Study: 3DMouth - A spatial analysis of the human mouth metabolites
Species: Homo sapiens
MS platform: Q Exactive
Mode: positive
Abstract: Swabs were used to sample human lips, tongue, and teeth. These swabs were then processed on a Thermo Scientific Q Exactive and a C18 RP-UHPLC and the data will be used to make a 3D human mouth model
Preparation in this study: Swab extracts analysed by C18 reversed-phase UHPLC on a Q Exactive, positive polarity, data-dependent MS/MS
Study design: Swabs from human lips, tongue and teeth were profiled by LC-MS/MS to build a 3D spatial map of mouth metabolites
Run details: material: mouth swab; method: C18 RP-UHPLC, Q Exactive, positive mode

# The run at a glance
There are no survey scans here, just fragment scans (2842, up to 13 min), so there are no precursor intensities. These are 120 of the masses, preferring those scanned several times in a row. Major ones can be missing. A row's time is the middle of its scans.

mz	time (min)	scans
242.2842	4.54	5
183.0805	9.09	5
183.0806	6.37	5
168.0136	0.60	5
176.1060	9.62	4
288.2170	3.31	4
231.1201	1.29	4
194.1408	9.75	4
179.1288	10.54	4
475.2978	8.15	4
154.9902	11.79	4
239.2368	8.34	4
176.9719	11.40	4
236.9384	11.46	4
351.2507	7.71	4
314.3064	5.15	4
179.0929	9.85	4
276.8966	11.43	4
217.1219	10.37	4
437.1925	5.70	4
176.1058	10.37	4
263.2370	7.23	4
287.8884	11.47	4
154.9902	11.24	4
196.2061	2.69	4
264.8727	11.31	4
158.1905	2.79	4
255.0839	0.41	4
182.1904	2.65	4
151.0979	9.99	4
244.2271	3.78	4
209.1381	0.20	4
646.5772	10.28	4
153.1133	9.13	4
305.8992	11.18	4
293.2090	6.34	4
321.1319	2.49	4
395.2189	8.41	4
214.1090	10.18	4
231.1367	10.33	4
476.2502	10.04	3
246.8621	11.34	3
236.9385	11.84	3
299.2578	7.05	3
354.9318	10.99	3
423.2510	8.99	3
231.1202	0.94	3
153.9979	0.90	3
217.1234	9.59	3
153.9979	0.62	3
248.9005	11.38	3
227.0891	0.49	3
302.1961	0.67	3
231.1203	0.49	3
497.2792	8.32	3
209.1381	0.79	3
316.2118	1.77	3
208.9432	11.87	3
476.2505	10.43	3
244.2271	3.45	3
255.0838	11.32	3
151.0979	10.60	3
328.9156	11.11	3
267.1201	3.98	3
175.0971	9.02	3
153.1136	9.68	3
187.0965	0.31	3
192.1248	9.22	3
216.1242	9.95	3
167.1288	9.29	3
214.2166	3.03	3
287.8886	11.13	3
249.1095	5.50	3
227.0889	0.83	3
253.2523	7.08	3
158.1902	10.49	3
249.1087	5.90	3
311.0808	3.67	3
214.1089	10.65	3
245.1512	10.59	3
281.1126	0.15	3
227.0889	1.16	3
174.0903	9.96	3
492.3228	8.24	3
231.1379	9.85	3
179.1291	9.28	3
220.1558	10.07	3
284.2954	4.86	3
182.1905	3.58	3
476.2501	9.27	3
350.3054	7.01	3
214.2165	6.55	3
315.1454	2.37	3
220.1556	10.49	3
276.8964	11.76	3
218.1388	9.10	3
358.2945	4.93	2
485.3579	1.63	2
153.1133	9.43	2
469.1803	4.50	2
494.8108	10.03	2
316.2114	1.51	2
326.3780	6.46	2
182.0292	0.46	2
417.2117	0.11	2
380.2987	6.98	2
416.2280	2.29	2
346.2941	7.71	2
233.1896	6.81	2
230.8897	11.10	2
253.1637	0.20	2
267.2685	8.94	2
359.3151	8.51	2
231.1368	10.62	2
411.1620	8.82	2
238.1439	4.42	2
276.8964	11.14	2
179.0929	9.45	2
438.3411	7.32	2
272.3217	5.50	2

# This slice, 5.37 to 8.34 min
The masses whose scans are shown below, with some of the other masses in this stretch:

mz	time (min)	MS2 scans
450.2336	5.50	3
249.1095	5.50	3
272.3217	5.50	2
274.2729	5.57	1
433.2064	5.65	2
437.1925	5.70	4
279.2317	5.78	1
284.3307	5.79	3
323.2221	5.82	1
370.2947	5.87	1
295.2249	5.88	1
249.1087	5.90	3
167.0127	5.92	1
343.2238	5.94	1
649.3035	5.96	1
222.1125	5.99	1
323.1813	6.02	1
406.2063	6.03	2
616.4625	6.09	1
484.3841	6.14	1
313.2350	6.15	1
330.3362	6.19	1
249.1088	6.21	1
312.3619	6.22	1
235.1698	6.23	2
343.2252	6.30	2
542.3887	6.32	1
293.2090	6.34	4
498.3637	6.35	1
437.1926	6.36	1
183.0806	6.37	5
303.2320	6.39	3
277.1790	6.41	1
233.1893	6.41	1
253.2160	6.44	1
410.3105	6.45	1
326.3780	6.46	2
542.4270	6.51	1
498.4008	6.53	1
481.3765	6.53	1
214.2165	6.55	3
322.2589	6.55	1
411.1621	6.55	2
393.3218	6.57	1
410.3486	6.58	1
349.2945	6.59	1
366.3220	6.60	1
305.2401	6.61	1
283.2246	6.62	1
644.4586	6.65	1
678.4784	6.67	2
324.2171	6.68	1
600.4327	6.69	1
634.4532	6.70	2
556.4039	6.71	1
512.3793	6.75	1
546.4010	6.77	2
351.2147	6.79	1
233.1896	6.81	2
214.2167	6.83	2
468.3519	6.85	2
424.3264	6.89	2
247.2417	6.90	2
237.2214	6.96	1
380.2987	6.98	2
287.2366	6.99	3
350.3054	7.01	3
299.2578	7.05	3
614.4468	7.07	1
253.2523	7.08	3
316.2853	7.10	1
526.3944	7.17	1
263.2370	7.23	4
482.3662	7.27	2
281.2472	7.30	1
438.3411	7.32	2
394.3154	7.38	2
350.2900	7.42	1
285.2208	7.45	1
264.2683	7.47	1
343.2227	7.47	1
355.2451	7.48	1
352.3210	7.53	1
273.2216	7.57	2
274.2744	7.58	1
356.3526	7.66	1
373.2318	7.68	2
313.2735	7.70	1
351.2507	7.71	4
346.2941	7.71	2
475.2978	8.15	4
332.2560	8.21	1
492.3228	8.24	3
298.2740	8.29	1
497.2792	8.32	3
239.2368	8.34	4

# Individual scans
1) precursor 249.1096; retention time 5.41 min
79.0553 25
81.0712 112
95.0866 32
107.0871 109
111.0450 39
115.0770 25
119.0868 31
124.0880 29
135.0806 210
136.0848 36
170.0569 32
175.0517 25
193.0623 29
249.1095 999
Ion C12H18NaO4+, likely [M+Na]+ of C12H18O4; structure open. A better scan would help confirm this. Confidence 0.71.
Fragment ions:
m/z 79.0553 C6H7+
m/z 81.0712 C6H9+
m/z 95.0866 C7H11+
m/z 107.0871 C8H11+
m/z 111.0450 C6H7O2+
m/z 115.0770 C6H11O2+
m/z 119.0868 C9H11+
m/z 135.0806 C9H11O+
m/z 249.1095 C12H18NaO4+ precursor
Structure candidates for C12H18O4 [M+Na]+, most likely first:
CCCCOC(=O)C1=CC(=O)CC(C)(C)O1, p=18%
none of these, p=82%

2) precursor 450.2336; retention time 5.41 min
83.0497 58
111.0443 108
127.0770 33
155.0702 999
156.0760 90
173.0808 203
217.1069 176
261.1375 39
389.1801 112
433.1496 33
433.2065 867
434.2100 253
[M+NH4]+ of C20H32O10, probably 1,4,7,14,17,20-hexaoxacyclohexacosane-8,13,21,26-tetrone, O=C1CCCCC(=O)OCCOCCOC(=O)CCCCC(=O)OCCOCCO1. Confidence 0.74. Class: Carboxylic acids and derivatives.
Fragment ions:
m/z 83.0497 C5H7O+
m/z 111.0443 C6H7O2+
m/z 155.0702 C8H11O3+
m/z 173.0808 C8H13O4+
m/z 217.1069 C10H17O5+
m/z 389.1801 C18H29O9+
m/z 433.2065 C20H33O10+
Structure candidates for C20H32O10 [M+NH4]+, most likely first:
1,4,7,14,17,20-hexaoxacyclohexacosane-8,13,21,26-tetrone, O=C1CCCCC(=O)OCCOCCOC(=O)CCCCC(=O)OCCOCCO1, p=74%
none of these, p=26%

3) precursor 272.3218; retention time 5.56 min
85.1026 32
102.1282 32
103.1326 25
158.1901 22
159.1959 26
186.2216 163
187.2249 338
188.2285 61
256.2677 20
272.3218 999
Best ion formula, uncertain: C18H40N+. What was isolated is the M+2 isotope of that ion.

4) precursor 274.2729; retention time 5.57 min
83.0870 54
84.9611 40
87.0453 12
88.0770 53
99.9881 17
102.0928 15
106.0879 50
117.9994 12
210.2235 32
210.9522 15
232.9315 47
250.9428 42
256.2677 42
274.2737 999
The ion is C16H36NO2+. A better scan would help confirm this.

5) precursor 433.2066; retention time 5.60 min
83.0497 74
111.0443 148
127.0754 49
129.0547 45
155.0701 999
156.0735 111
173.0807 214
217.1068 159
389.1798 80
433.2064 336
[M+H]+ of C20H32O10; best candidate, uncertain: 1,4,7,14,17,20-hexaoxacyclohexacosane-8,13,21,26-tetrone, O=C1CCCCC(=O)OCCOCCOC(=O)CCCCC(=O)OCCOCCO1. Confidence 0.67. Class: Carboxylic acids and derivatives.
Fragment ions:
m/z 83.0497 C5H7O+
m/z 111.0443 C6H7O2+
m/z 127.0754 C7H11O2+
m/z 129.0547 C6H9O3+
m/z 155.0701 C8H11O3+
m/z 173.0807 C8H13O4+
m/z 217.1068 C10H17O5+
m/z 389.1798 C18H29O9+
m/z 433.2064 C20H33O10+ precursor
Structure candidates for C20H32O10 [M+H]+, most likely first:
1,4,7,14,17,20-hexaoxacyclohexacosane-8,13,21,26-tetrone, O=C1CCCCC(=O)OCCOCCOC(=O)CCCCC(=O)OCCOCCO1, p=67%
none of these, p=33%

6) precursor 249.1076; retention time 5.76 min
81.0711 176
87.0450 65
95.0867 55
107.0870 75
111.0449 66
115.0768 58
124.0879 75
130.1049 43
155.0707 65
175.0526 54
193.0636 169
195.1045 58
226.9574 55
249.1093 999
Best ion formula, uncertain: C12H18NaO4+. A better scan would help confirm this. Confidence 0.70.
Fragment ions:
m/z 81.0711 C6H9+
m/z 87.0450 C4H7O2+
m/z 95.0867 C7H11+
m/z 107.0870 C8H11+
m/z 111.0449 C6H7O2+
m/z 115.0768 C6H11O2+
m/z 155.0707 C8H11O3+
m/z 195.1045 C11H15O3+
m/z 249.1093 C12H18NaO4+ precursor

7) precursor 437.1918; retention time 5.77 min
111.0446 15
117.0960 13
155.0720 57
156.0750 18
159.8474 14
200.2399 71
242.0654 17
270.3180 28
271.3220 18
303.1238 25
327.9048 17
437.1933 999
Best ion formula, uncertain: C24H30NaO6+. A better scan would help confirm this.

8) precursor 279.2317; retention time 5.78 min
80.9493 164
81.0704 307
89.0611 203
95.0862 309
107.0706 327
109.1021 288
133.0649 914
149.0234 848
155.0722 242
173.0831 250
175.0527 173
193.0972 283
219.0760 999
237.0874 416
Best ion formula, uncertain: C18H31O2+. Some main peaks are unassigned, so the spectrum may be mixed.

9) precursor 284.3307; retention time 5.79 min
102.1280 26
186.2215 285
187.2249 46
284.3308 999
Best ion formula, uncertain: C19H42N+. Confidence 0.77.
Fragment ions:
m/z 102.1280 C6H16N+
m/z 186.2215 C12H28N+
m/z 284.3308 C19H42N+ precursor

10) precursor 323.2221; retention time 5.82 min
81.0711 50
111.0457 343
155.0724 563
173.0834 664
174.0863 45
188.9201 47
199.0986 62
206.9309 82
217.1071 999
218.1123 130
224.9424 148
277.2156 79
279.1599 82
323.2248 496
Best ion formula, uncertain: C19H31O4+. Another ion of the same compound would help confirm this. Confidence 0.69.
Fragment ions:
m/z 81.0711 C6H9+
m/z 111.0457 C6H7O2+
m/z 155.0724 C8H11O3+
m/z 173.0834 C8H13O4+
m/z 199.0986 C10H15O4+
m/z 277.2156 C18H29O2+
m/z 279.1599 C16H23O4+
m/z 323.2248 C19H31O4+ precursor

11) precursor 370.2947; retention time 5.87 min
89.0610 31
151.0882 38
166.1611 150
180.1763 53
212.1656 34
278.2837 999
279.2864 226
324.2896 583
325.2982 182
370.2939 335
The ion is C21H40NO4+. Confidence 1.00. Class: Carboxylic acids and derivatives.
Fragment ions:
m/z 166.1611 C11H20N+
m/z 180.1763 C12H22N+
m/z 278.2837 C19H36N+
m/z 324.2896 C20H38NO2+
m/z 370.2939 C21H40NO4+ precursor

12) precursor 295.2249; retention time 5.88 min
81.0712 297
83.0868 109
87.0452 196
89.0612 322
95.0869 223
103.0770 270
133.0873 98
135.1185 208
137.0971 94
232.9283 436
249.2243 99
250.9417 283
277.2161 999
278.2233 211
Best ion formula, uncertain: C18H31O3+. Confidence 0.86.
Fragment ions:
m/z 81.0712 C6H9+
m/z 83.0868 C6H11+
m/z 87.0452 C4H7O2+
m/z 95.0869 C7H11+
m/z 103.0770 C5H11O2+
m/z 135.1185 C10H15+
m/z 137.0971 C9H13O+
m/z 249.2243 C17H29O+
m/z 277.2161 C18H29O2+

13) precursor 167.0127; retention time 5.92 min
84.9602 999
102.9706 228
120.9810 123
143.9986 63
Reads as inorganic or metal-containing ion. Confidence 0.80.

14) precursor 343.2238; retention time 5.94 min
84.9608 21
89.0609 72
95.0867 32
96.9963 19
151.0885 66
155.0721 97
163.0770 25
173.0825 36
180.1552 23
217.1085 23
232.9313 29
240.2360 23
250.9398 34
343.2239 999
Best ion formula, uncertain: C20H32NaO3+. A better scan would help confirm this.

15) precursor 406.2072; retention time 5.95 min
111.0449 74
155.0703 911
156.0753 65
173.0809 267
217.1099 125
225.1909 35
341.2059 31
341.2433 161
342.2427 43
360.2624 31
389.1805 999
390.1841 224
Tentatively 1,4,7,14,17-pentaoxacyclotricosane-8,13,18,23-tetrone, O=C1CCCCC(=O)OCCOC(=O)CCCCC(=O)OCCOCCO1 or a related isomer (C18H28O9, [M+NH4]+). Confidence 0.52. Class: Carboxylic acids and derivatives.
Fragment ions:
m/z 111.0449 C6H7O2+
m/z 155.0703 C8H11O3+
m/z 173.0809 C8H13O4+
m/z 217.1099 C10H17O5+
m/z 389.1805 C18H29O9+
Structure candidates for C18H28O9 [M+NH4]+, most likely first:
1,4,7,14,17-pentaoxacyclotricosane-8,13,18,23-tetrone, O=C1CCCCC(=O)OCCOC(=O)CCCCC(=O)OCCOCCO1, p=38%
none of these, p=62%

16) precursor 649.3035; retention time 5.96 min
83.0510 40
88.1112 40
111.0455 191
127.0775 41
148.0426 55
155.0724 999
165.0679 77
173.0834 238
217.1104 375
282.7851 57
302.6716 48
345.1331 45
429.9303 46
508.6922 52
Best ion formula, uncertain: C30H49O15+. Another ion of the same compound would help confirm this. Confidence 0.73.
Fragment ions:
m/z 111.0455 C6H7O2+
m/z 127.0775 C7H11O2+
m/z 155.0724 C8H11O3+
m/z 173.0834 C8H13O4+
m/z 217.1104 C10H17O5+
m/z 345.1331 C19H21O6+

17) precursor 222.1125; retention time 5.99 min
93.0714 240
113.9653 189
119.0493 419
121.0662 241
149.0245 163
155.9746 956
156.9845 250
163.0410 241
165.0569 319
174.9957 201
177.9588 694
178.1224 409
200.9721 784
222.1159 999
Best ion formula, uncertain: C12H16NO3+.

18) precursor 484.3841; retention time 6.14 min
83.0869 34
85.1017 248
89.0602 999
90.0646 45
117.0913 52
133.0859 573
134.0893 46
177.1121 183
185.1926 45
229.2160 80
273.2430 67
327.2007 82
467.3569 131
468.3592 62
Ion C24H54NO8+, likely [M+NH4]+ of C24H50O8; structure open. Confidence 0.98. Class: Organooxygen compounds.
Fragment ions:
m/z 85.1017 C6H13+
m/z 89.0602 C4H9O2+
m/z 117.0913 C6H13O2+
m/z 133.0859 C6H13O3+
m/z 177.1121 C8H17O4+
m/z 185.1926 C12H25O+
m/z 229.2160 C14H29O2+
m/z 327.2007 C14H31O8+
m/z 467.3569 C24H51O8+
Structure candidates for C24H50O8 [M+NH4]+, most likely first:
CCCCCCCCCCOCCOCCOCCOCCOCCOCCOCCO, p=50%
none of these, p=50%

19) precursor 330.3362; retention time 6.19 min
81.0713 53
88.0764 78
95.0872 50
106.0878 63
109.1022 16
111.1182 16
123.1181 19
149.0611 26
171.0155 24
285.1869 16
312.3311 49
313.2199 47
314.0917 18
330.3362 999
The ion is C20H44NO2+. Confidence 0.92.
Fragment ions:
m/z 81.0713 C6H9+
m/z 88.0764 C4H10NO+
m/z 95.0872 C7H11+
m/z 106.0878 C4H12NO2+
m/z 109.1022 C8H13+
m/z 111.1182 C8H15+
m/z 123.1181 C9H15+
m/z 330.3362 C20H44NO2+ precursor
Structure candidates for C20H40O2 [M+NH4]+, most likely first:
eicosanoate, CCCCCCCCCCCCCCCCCCCC(=O)O, p=28%
Methyl nonadecanoate, CCCCCCCCCCCCCCCCCCC(=O)OC, p=4%
none of these, p=68%

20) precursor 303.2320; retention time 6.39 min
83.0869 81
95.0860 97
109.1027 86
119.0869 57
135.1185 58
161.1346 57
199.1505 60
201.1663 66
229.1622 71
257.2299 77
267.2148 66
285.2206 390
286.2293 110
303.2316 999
The ion is C20H31O2+. Confidence 1.00.
Fragment ions:
m/z 83.0869 C6H11+
m/z 95.0860 C7H11+
m/z 109.1027 C8H13+
m/z 119.0869 C9H11+
m/z 135.1185 C10H15+
m/z 161.1346 C12H17+
m/z 199.1505 C15H19+
m/z 201.1663 C15H21+
m/z 229.1622 C16H21O+
m/z 257.2299 C19H29+
m/z 267.2148 C20H27+
m/z 285.2206 C20H29O+
m/z 303.2316 C20H31O2+ precursor

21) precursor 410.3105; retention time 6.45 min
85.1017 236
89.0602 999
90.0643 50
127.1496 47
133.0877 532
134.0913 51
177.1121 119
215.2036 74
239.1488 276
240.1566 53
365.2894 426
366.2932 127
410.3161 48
Ion C20H44NO7+, likely [M+NH4]+ of C20H40O7; structure open. Confidence 0.90. Class: Carboxylic acids and derivatives.
Fragment ions:
m/z 85.1017 C6H13+
m/z 89.0602 C4H9O2+
m/z 127.1496 C9H19+
m/z 133.0877 C6H13O3+
m/z 177.1121 C8H17O4+
m/z 215.2036 C13H27O2+
m/z 239.1488 C10H23O6+
m/z 365.2894 C19H41O6+
m/z 410.3161 C20H44NO7+ precursor
Structure candidates for C20H40O7 [M+NH4]+, most likely first:
CCCCCCCCCOCCOCCOCCOCCOCCOC=O (in silico), p=14%
none of these, p=86%

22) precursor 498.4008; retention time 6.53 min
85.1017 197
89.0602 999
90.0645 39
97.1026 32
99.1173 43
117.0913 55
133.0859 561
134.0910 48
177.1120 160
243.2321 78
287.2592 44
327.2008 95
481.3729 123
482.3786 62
Tentatively CCCCCCCCCCCOCCOCCOCCOCCOCCOCCOCCO or a related isomer (C25H52O8, [M+NH4]+). Confidence 0.56.
Fragment ions:
m/z 85.1017 C6H13+
m/z 89.0602 C4H9O2+
m/z 99.1173 C7H15+
m/z 117.0913 C6H13O2+
m/z 133.0859 C6H13O3+
m/z 177.1120 C8H17O4+
m/z 243.2321 C15H31O2+
m/z 327.2008 C14H31O8+
m/z 481.3729 C25H53O8+

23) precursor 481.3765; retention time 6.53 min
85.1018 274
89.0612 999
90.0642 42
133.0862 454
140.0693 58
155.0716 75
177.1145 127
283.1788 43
Appears at about the same time as scan 22, and together they fit one molecule, C25H52O8, as [M+NH4]+ there and [M+H]+ here. That would make the ion C25H53O8+.
Fragment ions:
m/z 85.1018 C6H13+
m/z 89.0612 C4H9O2+
m/z 133.0862 C6H13O3+
m/z 155.0716 C8H11O3+
m/z 177.1145 C8H17O4+
m/z 283.1788 C12H27O7+

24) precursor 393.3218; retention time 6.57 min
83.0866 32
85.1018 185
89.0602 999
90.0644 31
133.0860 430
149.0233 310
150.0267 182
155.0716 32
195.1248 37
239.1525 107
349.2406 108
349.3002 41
The ion is C21H45O6+. Confidence 0.99. Class: Organooxygen compounds.
Fragment ions:
m/z 85.1018 C6H13+
m/z 239.1525 C10H23O6+
m/z 349.3002 C19H41O5+

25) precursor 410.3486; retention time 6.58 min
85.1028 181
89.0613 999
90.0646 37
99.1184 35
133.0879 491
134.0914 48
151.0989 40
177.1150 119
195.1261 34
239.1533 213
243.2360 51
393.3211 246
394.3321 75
Tentatively 2-[2-[2-[2-(2-undecoxyethoxy)ethoxy]ethoxy]ethoxy]ethanol, CCCCCCCCCCCOCCOCCOCCOCCOCCO or a related isomer (C21H44O6, [M+NH4]+). Confidence 0.66. Class: Organooxygen compounds.
Fragment ions:
m/z 85.1028 C6H13+
m/z 393.3211 C21H45O6+

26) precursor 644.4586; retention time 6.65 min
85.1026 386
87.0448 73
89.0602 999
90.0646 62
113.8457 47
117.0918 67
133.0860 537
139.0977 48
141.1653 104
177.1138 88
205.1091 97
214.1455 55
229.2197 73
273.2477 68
Ion C31H66NO12+, likely [M+NH4]+ of C31H62O12; structure open. Confidence 0.95. Class: Carboxylic acids and derivatives.
Fragment ions:
m/z 85.1026 C6H13+
m/z 87.0448 C4H7O2+
m/z 89.0602 C4H9O2+
m/z 117.0918 C6H13O2+
m/z 133.0860 C6H13O3+
m/z 141.1653 C10H21+
m/z 177.1138 C8H17O4+
m/z 205.1091 C9H17O5+
m/z 214.1455 C11H20NO3+
m/z 229.2197 C14H29O2+
Structure candidates for C31H62O12 [M+NH4]+, most likely first:
CCCCCCCCCCOCCOCCOCCOCCOCCOCCOCCOCCOCCOCCC(=O)O, p=25%
CCCCCCCCCCOCCOCCOCCOCCOCCOCCOCCOCCOCCOCCOC=O (in silico), p=4%
none of these, p=71%

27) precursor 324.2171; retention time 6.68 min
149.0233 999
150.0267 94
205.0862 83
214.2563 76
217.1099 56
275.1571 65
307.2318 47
Ion C18H30NO4+, likely [M+NH4]+ of C18H26O4; structure open. Confidence 0.93. Class: Benzene and substituted derivatives.
Fragment ions:
m/z 149.0233 C8H5O3+

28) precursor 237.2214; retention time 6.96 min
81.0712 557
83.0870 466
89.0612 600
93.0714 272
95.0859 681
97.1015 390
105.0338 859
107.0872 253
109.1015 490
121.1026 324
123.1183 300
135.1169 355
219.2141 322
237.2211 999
The ion is C16H29O+. Confidence 1.00.
Fragment ions:
m/z 81.0712 C6H9+
m/z 83.0870 C6H11+
m/z 93.0714 C7H9+
m/z 95.0859 C7H11+
m/z 97.1015 C7H13+
m/z 107.0872 C8H11+
m/z 109.1015 C8H13+
m/z 121.1026 C9H13+
m/z 123.1183 C9H15+
m/z 135.1169 C10H15+
m/z 219.2141 C16H27+
m/z 237.2211 C16H29O+ precursor

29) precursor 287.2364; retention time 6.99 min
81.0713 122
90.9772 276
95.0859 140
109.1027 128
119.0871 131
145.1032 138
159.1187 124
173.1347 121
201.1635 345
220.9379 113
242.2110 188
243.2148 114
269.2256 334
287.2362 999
The ion is C18H32NaO+. Another ion of the same compound would help confirm this. Confidence 0.92.
Fragment ions:
m/z 81.0713 C6H9+
m/z 95.0859 C7H11+
m/z 109.1027 C8H13+
m/z 119.0871 C9H11+
m/z 287.2362 C18H32NaO+ precursor

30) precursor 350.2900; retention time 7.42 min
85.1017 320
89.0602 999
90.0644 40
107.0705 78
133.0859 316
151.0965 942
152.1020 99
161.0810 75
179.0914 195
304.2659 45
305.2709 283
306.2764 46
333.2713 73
Ion C18H40NO5+, likely [M+NH4]+ of C18H36O5; structure open. Confidence 0.97.
Fragment ions:
m/z 85.1017 C6H13+
m/z 107.0705 C4H11O3+
m/z 151.0965 C6H15O4+
m/z 161.0810 C7H13O4+
m/z 179.0914 C7H15O5+
m/z 305.2709 C17H37O4+
Structure candidates for C18H36O5 [M+NH4]+, most likely first:
CCCCCCCCCCCOCCOCCOCCOC=O (in silico), p=15%
none of these, p=85%

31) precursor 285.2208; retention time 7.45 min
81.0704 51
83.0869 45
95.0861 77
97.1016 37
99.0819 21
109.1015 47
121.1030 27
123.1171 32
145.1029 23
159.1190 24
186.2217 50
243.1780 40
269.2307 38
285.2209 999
The ion is C20H29O+. Confidence 0.95. Class: Prenol lipids.
Fragment ions:
m/z 81.0704 C6H9+
m/z 83.0869 C6H11+
m/z 95.0861 C7H11+
m/z 97.1016 C7H13+
m/z 99.0819 C6H11O+
m/z 109.1015 C8H13+
m/z 121.1030 C9H13+
m/z 123.1171 C9H15+
m/z 145.1029 C11H13+
m/z 159.1190 C12H15+
m/z 243.1780 C17H23O+
m/z 285.2209 C20H29O+ precursor

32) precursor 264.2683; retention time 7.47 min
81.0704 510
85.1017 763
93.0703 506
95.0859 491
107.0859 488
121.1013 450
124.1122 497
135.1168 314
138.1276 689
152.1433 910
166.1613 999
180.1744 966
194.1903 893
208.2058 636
The ion is C18H34N+. Confidence 1.00. Class: Organonitrogen compounds.
Fragment ions:
m/z 81.0704 C6H9+
m/z 85.1017 C6H13+
m/z 93.0703 C7H9+
m/z 95.0859 C7H11+
m/z 107.0859 C8H11+
m/z 121.1013 C9H13+
m/z 124.1122 C8H14N+
m/z 135.1168 C10H15+
m/z 138.1276 C9H16N+
m/z 152.1433 C10H18N+
m/z 166.1613 C11H20N+
m/z 180.1744 C12H22N+
m/z 194.1903 C13H24N+
m/z 208.2058 C14H26N+

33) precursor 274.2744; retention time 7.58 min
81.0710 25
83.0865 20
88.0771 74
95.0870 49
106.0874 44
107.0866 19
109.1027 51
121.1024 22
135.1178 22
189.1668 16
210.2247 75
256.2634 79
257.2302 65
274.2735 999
The ion is C16H36NO2+. Confidence 0.97.
Fragment ions:
m/z 81.0710 C6H9+
m/z 83.0865 C6H11+
m/z 95.0870 C7H11+
m/z 107.0866 C8H11+
m/z 109.1027 C8H13+
m/z 121.1024 C9H13+
m/z 135.1178 C10H15+
m/z 210.2247 C14H28N+
m/z 256.2634 C16H34NO+
m/z 274.2735 C16H36NO2+ precursor

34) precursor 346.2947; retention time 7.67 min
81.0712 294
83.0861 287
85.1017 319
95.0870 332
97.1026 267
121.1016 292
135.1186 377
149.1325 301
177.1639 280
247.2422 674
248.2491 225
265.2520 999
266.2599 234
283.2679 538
Ion C19H40NO4+, likely [M+NH4]+ of C19H36O4; structure open. Confidence 0.97. Class: Fatty Acyls.
Fragment ions:
m/z 81.0712 C6H9+
m/z 83.0861 C6H11+
m/z 85.1017 C6H13+
m/z 95.0870 C7H11+
m/z 97.1026 C7H13+
m/z 121.1016 C9H13+
m/z 135.1186 C10H15+
m/z 149.1325 C11H17+
m/z 177.1639 C13H21+
m/z 247.2422 C18H31+
m/z 265.2520 C18H33O+

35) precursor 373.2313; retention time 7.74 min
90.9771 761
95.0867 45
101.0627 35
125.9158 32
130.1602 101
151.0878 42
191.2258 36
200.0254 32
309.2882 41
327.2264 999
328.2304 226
Elutes with scan 34, and together they fit one molecule, C19H36O4, as [M+NH4]+ there and [M+2Na-H]+ here. Going by this scan only: Mass differences fit CH2O2 to 327.2264. By mass alone: 130.1602 C8H20N+. Formula: undetermined. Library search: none.

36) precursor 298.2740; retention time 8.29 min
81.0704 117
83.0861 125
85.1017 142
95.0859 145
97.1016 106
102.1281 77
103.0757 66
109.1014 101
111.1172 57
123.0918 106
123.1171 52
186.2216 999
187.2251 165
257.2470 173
Ion C18H36NO2+, likely [M+H]+ of C18H35NO2; structure open. Confidence 0.76.
Fragment ions:
m/z 81.0704 C6H9+
m/z 83.0861 C6H11+
m/z 85.1017 C6H13+
m/z 95.0859 C7H11+
m/z 97.1016 C7H13+
m/z 102.1281 C6H16N+
m/z 103.0757 C5H11O2+
m/z 109.1014 C8H13+
m/z 111.1172 C8H15+
m/z 123.1171 C9H15+
m/z 186.2216 C12H28N+
m/z 257.2470 C16H33O2+

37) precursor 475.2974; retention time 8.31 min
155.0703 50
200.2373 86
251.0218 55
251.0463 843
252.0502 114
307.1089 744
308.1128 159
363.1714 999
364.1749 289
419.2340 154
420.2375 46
Ion C28H44O4P+, likely [M+H]+ of C28H43O4P; structure open. Confidence 0.90. Class: Organic phosphoric acids and derivatives.
Fragment ions:
m/z 251.0463 C12H12O4P+
m/z 307.1089 C16H20O4P+
m/z 363.1714 C20H28O4P+
m/z 419.2340 C24H36O4P+

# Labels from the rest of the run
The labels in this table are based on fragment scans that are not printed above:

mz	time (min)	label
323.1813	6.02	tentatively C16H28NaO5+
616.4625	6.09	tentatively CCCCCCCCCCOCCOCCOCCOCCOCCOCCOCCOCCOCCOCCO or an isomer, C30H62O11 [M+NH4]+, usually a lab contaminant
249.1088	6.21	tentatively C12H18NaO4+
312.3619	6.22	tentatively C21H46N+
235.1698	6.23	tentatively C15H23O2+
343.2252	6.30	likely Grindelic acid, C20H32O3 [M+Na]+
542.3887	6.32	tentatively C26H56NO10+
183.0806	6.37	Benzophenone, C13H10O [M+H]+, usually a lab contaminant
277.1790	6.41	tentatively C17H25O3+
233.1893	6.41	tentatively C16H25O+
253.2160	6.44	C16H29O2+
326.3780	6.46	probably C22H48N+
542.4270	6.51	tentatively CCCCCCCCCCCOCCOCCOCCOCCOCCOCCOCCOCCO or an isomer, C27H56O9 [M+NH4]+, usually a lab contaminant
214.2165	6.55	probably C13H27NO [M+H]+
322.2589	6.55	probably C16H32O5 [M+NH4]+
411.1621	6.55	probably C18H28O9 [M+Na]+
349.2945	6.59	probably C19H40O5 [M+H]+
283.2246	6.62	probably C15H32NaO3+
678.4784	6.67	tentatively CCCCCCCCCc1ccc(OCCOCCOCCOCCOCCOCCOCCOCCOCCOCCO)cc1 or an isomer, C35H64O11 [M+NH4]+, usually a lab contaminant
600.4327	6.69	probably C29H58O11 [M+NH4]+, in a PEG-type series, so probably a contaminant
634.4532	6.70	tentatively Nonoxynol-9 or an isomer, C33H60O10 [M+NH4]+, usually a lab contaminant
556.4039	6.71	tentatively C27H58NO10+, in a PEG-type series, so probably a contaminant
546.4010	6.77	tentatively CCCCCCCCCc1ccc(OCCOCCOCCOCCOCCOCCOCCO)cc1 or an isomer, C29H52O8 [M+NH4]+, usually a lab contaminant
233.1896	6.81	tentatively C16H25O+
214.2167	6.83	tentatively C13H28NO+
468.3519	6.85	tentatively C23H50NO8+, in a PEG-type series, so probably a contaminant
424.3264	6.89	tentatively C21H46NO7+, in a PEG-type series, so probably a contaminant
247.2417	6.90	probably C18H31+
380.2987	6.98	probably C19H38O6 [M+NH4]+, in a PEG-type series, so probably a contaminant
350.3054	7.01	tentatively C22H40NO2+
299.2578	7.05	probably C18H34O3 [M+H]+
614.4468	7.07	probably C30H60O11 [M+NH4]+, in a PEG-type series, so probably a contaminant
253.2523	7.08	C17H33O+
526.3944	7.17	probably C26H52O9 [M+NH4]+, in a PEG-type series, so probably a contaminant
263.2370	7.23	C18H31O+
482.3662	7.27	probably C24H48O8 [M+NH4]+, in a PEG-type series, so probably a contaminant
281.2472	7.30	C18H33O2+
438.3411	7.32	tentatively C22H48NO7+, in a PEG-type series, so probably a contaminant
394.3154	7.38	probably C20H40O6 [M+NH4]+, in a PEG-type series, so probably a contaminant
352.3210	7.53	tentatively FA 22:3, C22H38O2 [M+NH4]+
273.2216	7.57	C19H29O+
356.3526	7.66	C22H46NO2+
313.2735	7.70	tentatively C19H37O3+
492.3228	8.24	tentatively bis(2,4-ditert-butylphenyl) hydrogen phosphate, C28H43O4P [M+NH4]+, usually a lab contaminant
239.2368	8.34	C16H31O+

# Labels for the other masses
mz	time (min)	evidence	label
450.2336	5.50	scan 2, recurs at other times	likely 1,4,7,14,17,20-hexaoxacyclohexacosane-8,13,21,26-tetrone, C20H32O10 [M+NH4]+, usually a lab contaminant (perhaps background, or a peak's tail)
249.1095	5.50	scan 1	probably C12H18O4 [M+Na]+
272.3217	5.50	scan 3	perhaps an isotope peak of C18H40N+
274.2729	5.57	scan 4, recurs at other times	probably C16H36NO2+ (perhaps background, or a peak's tail)
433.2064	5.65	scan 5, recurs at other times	tentatively 1,4,7,14,17,20-hexaoxacyclohexacosane-8,13,21,26-tetrone, C20H32O10 [M+H]+, usually a lab contaminant (perhaps background, or a peak's tail)
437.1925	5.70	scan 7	tentatively C24H30NaO6+
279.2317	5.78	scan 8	tentatively C18H31O2+ (the spectrum may be mixed)
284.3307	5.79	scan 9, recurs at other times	tentatively C19H42N+ (perhaps background, or a peak's tail)
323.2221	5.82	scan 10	tentatively C19H31O4+
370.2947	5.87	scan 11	C21H40NO4+
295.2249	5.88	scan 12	tentatively C18H31O3+
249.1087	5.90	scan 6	tentatively C12H18NaO4+
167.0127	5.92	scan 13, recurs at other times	probably an inorganic or metal-containing ion (perhaps background, or a peak's tail)
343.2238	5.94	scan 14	tentatively C20H32NaO3+
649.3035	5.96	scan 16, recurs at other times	tentatively C30H49O15+ (perhaps background, or a peak's tail)
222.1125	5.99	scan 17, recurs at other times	tentatively C12H16NO3+ (perhaps background, or a peak's tail)
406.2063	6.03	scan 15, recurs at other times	tentatively 1,4,7,14,17-pentaoxacyclotricosane-8,13,18,23-tetrone or an isomer, C18H28O9 [M+NH4]+, usually a lab contaminant (perhaps background, or a peak's tail)
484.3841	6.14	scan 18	probably C24H50O8 [M+NH4]+, in a PEG-type series, so probably a contaminant
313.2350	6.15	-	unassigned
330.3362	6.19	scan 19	C20H44NO2+
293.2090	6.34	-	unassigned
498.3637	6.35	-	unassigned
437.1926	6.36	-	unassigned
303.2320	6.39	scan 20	C20H31O2+
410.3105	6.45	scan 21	probably C20H40O7 [M+NH4]+
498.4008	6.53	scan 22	tentatively CCCCCCCCCCCOCCOCCOCCOCCOCCOCCOCCO or an isomer, C25H52O8 [M+NH4]+, usually a lab contaminant
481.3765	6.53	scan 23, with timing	probably [M+H]+ of the molecule that gives 498.4008 (tentatively CCCCCCCCCCCOCCOCCOCCOCCOCCOCCOCCO or an isomer), usually a lab contaminant
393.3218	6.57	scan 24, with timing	probably [M+H]+ of the molecule that gives 410.3486 (C21H44O6), usually a lab contaminant
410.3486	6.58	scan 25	tentatively 2-[2-[2-[2-(2-undecoxyethoxy)ethoxy]ethoxy]ethoxy]ethanol or an isomer, C21H44O6 [M+NH4]+, usually a lab contaminant
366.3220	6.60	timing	probably [M+NH4]+ of the molecule that gives 349.2945 (C19H40O5)
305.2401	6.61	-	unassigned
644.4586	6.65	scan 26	probably C31H62O12 [M+NH4]+, in a PEG-type series, so probably a contaminant
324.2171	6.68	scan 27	probably C18H26O4 [M+NH4]+
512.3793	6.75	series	likely an ethoxylated polymer, in a series with steps of C2H4O
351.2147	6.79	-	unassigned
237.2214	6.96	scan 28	C16H29O+
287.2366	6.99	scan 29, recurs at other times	probably C18H32NaO+ (perhaps background, or a peak's tail)
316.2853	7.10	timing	probably [M+NH4]+ of the molecule that gives 299.2578 (C18H34O3)
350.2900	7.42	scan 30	probably C18H36O5 [M+NH4]+, in a PEG-type series, so probably a contaminant
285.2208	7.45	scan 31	C20H29O+
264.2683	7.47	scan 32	C18H34N+
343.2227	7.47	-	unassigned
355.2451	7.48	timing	probably [M+Na]+ of the molecule that gives 350.2900 (C18H36O5), in a PEG-type series, so probably a contaminant
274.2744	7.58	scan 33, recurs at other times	C16H36NO2+ (perhaps background, or a peak's tail)
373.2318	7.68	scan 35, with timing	probably [M+2Na-H]+ of the molecule that gives 346.2941 (C19H36O4)
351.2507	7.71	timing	probably [M+Na]+ of the molecule that gives 346.2941 (C19H36O4)
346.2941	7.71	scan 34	probably C19H36O4 [M+NH4]+
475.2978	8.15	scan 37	probably C28H43O4P [M+H]+
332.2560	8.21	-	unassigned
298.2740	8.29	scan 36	probably C18H35NO2 [M+H]+
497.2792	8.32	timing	probably [M+Na]+ of the molecule that gives 492.3228 (C28H43O4P), usually a lab contaminant

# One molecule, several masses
- At 6.53 min, 2 masses probably come from one molecule, tentatively CCCCCCCCCCCOCCOCCOCCOCCOCCOCCOCCO or an isomer (C25H52O8), usually a lab contaminant: 498.4008 [M+NH4]+ and 481.3765 [M+H]+.
- At 6.58 min, 2 masses probably come from one molecule, tentatively 2-[2-[2-[2-(2-undecoxyethoxy)ethoxy]ethoxy]ethoxy]ethanol or an isomer (C21H44O6), usually a lab contaminant: 410.3486 [M+NH4]+ and 393.3218 [M+H]+.
- At 6.59 min, 2 masses probably come from one molecule, C19H40O5: 349.2945 [M+H]+ and 366.3220 [M+NH4]+.
- At 7.05 min, 2 masses probably come from one molecule, C18H34O3: 299.2578 [M+H]+ and 316.2853 [M+NH4]+.
- At 7.42 min, 2 masses probably come from one molecule, C18H36O5, in a PEG-type series, so probably a contaminant: 350.2900 [M+NH4]+ and 355.2451 [M+Na]+.
- At 7.71 min, 3 masses probably come from one molecule, C19H36O4: 346.2941 [M+NH4]+, 351.2507 [M+Na]+ and 373.2318 [M+2Na-H]+.
- At 8.24 min, 2 masses probably come from one molecule, tentatively bis(2,4-ditert-butylphenyl) hydrogen phosphate (C28H43O4P), usually a lab contaminant: 492.3228 [M+NH4]+ and 497.2792 [M+Na]+.